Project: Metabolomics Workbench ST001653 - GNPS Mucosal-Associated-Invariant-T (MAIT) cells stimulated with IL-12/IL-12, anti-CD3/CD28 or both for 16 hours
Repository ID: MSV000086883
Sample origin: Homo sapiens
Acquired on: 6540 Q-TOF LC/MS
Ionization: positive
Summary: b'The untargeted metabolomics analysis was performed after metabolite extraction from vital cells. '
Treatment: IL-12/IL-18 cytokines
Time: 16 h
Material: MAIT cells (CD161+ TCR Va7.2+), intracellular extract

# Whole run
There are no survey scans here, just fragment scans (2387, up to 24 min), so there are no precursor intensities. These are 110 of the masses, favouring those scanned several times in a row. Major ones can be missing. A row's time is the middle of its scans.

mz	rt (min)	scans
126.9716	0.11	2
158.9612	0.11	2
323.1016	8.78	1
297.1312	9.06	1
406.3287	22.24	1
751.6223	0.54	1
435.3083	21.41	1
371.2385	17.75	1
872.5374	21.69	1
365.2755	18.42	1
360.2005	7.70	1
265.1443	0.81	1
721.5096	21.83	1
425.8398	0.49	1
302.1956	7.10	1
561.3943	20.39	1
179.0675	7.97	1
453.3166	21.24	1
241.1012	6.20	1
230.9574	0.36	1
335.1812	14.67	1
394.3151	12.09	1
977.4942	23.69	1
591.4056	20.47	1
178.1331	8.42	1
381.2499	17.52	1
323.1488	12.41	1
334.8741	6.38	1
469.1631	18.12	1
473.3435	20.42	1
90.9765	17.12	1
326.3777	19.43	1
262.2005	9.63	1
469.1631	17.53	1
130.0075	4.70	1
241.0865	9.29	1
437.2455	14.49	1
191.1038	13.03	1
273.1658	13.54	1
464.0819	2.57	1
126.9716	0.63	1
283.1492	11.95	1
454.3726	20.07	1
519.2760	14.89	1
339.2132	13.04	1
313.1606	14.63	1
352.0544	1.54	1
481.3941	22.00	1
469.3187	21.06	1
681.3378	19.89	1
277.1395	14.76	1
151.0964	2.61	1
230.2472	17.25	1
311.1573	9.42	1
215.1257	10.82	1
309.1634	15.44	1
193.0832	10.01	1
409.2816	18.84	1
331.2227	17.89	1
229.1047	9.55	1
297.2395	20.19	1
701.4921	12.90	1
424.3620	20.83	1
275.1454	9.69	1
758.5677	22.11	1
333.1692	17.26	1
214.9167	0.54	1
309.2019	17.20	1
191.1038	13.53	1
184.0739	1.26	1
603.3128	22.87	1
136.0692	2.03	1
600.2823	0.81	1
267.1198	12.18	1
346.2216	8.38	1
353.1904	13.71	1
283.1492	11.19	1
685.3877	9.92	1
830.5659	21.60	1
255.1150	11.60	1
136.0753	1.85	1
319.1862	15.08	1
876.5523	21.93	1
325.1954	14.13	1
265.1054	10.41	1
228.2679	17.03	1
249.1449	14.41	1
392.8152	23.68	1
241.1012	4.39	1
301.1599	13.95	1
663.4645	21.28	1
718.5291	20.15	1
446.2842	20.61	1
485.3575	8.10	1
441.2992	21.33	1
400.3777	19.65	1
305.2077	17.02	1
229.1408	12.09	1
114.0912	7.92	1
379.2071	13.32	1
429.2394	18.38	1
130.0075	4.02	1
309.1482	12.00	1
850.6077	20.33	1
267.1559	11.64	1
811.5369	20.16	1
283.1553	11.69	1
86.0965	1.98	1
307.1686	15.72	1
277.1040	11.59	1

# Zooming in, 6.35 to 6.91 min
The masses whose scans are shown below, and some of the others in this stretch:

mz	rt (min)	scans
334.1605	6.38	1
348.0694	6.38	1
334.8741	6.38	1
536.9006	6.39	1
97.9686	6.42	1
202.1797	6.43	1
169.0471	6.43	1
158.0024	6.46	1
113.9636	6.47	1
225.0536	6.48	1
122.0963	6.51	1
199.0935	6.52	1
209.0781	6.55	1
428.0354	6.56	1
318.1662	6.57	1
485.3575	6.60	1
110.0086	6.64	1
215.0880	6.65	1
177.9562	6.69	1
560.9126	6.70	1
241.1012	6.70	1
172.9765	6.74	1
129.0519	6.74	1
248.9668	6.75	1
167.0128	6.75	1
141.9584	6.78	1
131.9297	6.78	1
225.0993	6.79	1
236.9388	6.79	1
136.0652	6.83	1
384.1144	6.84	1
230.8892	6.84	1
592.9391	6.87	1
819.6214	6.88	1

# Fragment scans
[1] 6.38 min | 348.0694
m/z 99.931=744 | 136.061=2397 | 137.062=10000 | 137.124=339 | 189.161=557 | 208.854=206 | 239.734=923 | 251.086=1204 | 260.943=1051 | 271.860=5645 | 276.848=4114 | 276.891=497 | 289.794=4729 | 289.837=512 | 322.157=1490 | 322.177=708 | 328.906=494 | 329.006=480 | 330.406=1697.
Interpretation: Ion formula probably C10H15N5O7P+. A better scan would help confirm this. Much of the strong signal is not assigned to this ion.

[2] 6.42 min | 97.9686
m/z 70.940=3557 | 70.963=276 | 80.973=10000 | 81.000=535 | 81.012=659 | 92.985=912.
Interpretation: Reads as inorganic or metal-containing ion.

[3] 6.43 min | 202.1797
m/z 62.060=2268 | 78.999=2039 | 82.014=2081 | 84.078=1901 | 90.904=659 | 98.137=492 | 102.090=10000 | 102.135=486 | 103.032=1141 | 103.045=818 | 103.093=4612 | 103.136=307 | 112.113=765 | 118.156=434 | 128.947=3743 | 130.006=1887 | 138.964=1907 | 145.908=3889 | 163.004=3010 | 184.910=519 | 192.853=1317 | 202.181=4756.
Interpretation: C11H24NO2+; most likely C11H23NO2 as [M+H]+. No structure assigned. Much of the strong signal is not assigned to this ion.

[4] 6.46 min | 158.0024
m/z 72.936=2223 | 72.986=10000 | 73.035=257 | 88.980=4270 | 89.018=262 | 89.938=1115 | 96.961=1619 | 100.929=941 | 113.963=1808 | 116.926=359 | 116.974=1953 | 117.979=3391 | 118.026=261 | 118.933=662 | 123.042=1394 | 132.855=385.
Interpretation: Reads as inorganic or metal-containing ion.

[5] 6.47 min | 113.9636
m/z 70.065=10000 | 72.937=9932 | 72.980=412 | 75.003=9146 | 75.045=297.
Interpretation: Reads as inorganic or metal-containing ion. A better scan would help confirm this.

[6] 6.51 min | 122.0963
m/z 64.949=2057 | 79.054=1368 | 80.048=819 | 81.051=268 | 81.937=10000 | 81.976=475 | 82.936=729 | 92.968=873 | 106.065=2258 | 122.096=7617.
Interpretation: Ion formula C8H12N+; adduct and structure open. Much of the strong signal is not assigned to this ion.

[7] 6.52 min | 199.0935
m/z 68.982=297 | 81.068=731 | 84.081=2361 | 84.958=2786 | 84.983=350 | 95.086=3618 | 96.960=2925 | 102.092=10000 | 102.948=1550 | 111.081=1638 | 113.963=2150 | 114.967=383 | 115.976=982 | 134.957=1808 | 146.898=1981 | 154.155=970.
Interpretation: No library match. No confident formula.

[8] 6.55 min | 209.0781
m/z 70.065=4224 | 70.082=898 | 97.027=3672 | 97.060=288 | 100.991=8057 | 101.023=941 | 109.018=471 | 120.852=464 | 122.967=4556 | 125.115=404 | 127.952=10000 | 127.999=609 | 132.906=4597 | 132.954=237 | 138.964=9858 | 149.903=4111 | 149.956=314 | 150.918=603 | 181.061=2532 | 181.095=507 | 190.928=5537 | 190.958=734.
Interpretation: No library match. No confident formula.

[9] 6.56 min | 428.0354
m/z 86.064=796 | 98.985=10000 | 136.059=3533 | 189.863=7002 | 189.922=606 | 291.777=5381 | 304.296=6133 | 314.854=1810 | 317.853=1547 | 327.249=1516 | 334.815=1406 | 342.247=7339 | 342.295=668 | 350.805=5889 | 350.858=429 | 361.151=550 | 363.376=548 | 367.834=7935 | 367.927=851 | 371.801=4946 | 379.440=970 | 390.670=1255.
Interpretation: [M+H]+ of C10H15N5O10P2; a weak lead is Adenosine 3',5'-diphosphate, Nc1ncnc2c1ncn2C1OC(COP(=O)(O)O)C(OP(=O)(O)O)C1O or something close to it. Much of the strong signal is not assigned to this ion.

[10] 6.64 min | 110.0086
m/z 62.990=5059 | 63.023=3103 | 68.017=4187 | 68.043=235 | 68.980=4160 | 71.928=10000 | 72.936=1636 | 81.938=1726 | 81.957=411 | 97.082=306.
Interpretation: Reads as inorganic or metal-containing ion. A better scan would help confirm this.

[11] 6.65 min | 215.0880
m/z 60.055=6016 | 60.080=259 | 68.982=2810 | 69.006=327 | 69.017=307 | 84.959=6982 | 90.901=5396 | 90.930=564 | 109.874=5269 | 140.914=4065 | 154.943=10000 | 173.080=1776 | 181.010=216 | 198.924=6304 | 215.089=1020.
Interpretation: Ion formula probably C14H15S+. A better scan would help confirm this. Much of the strong signal is not assigned to this ion.

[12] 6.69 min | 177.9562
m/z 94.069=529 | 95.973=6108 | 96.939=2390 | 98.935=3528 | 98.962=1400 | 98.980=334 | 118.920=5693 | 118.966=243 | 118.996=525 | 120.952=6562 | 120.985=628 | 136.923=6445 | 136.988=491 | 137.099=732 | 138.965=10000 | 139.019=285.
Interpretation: Reads as inorganic or metal-containing ion.

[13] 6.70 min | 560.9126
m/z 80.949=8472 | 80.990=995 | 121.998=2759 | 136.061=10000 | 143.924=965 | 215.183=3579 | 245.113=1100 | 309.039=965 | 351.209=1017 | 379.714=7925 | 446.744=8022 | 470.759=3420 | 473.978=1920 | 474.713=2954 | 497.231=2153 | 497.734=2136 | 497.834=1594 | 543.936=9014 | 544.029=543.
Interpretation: Reads as inorganic or metal-containing ion.

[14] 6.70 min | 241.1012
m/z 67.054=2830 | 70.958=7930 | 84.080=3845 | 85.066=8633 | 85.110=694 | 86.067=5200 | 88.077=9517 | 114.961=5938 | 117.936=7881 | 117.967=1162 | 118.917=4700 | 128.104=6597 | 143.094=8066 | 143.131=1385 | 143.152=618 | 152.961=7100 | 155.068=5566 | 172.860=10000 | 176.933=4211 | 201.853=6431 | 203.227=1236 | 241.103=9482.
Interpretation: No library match. No confident formula.

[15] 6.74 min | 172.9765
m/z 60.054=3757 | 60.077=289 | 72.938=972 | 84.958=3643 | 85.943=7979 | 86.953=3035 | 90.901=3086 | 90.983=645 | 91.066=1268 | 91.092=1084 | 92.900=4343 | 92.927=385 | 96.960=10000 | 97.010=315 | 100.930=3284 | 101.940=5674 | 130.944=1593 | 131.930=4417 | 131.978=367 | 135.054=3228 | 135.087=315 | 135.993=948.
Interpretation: Reads as inorganic or metal-containing ion.

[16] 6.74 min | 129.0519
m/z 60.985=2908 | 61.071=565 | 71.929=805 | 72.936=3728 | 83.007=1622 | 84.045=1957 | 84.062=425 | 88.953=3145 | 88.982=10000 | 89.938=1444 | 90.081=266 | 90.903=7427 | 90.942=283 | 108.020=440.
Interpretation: Reads as inorganic or metal-containing ion.

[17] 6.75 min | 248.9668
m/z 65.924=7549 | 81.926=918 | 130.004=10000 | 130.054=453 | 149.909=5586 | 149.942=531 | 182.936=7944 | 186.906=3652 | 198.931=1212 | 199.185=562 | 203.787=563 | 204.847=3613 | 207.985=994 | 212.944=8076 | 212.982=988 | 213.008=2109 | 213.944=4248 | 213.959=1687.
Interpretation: Reads as inorganic or metal-containing ion.

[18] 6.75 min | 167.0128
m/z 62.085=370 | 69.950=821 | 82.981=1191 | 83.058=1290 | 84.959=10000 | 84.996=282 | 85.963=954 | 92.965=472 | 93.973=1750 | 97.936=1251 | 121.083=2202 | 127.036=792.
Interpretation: Reads as inorganic or metal-containing ion.

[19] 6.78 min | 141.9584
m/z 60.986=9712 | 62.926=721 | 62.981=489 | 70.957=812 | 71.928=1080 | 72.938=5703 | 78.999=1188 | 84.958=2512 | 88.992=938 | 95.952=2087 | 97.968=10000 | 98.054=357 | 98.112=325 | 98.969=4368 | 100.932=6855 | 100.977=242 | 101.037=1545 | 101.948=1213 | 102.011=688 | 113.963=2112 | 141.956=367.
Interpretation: Reads as inorganic or metal-containing ion.

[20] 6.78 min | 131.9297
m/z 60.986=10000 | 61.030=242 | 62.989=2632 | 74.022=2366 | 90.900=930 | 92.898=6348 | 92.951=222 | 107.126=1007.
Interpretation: Reads as inorganic or metal-containing ion. A better scan would help confirm this.

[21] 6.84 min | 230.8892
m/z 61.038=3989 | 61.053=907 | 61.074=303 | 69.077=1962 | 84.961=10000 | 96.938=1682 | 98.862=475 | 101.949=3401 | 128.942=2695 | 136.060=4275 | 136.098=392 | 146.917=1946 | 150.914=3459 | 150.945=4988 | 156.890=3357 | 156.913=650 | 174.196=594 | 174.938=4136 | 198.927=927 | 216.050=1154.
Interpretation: Reads as inorganic or metal-containing ion.

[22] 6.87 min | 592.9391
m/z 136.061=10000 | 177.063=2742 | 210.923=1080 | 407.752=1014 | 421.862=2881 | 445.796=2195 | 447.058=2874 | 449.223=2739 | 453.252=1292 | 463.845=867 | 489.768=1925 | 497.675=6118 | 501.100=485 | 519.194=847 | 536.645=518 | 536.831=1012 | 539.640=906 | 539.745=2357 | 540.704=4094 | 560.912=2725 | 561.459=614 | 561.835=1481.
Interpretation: Reads as inorganic or metal-containing ion.

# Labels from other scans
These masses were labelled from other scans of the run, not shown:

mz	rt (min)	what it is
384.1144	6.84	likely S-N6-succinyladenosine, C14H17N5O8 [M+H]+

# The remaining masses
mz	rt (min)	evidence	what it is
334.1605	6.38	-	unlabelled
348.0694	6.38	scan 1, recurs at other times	tentatively C10H15N5O7P+ (the spectrum may be mixed) (perhaps background, or a peak's tail)
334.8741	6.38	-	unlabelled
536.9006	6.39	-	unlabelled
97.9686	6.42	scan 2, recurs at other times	probably an inorganic or metal-containing ion (perhaps background, or a peak's tail)
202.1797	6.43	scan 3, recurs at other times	probably C11H23NO2 [M+H]+ (the spectrum may be mixed) (perhaps background, or a peak's tail)
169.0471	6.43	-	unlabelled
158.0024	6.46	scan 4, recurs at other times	probably an inorganic or metal-containing ion (perhaps background, or a peak's tail)
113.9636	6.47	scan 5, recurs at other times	probably an inorganic or metal-containing ion (perhaps background, or a peak's tail)
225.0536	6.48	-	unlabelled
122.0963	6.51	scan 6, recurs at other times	probably C8H12N+ (the spectrum may be mixed) (perhaps background, or a peak's tail)
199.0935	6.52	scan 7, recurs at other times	unlabelled (perhaps background, or a peak's tail)
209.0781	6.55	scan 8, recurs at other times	unlabelled (perhaps background, or a peak's tail)
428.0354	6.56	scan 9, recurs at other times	tentatively Adenosine 3',5'-diphosphate or an isomer, C10H15N5O10P2 [M+H]+ (the spectrum may be mixed) (perhaps background, or a peak's tail)
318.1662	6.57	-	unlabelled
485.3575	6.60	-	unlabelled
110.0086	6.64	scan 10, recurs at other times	probably an inorganic or metal-containing ion (perhaps background, or a peak's tail)
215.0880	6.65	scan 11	tentatively C14H15S+ (the spectrum may be mixed)
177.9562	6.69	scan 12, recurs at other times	probably an inorganic or metal-containing ion (perhaps background, or a peak's tail)
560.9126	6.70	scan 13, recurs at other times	probably an inorganic or metal-containing ion (perhaps background, or a peak's tail)
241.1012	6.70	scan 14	unlabelled
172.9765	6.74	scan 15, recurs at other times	probably an inorganic or metal-containing ion (perhaps background, or a peak's tail)
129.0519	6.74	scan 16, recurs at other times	probably an inorganic or metal-containing ion (perhaps background, or a peak's tail)
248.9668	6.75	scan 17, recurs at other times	probably an inorganic or metal-containing ion (perhaps background, or a peak's tail)
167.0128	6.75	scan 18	probably an inorganic or metal-containing ion
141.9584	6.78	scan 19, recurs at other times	probably an inorganic or metal-containing ion (perhaps background, or a peak's tail)
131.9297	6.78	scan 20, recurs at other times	probably an inorganic or metal-containing ion (perhaps background, or a peak's tail)
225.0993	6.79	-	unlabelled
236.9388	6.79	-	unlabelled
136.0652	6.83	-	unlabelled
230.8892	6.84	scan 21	probably an inorganic or metal-containing ion
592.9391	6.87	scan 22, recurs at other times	probably an inorganic or metal-containing ion (perhaps background, or a peak's tail)
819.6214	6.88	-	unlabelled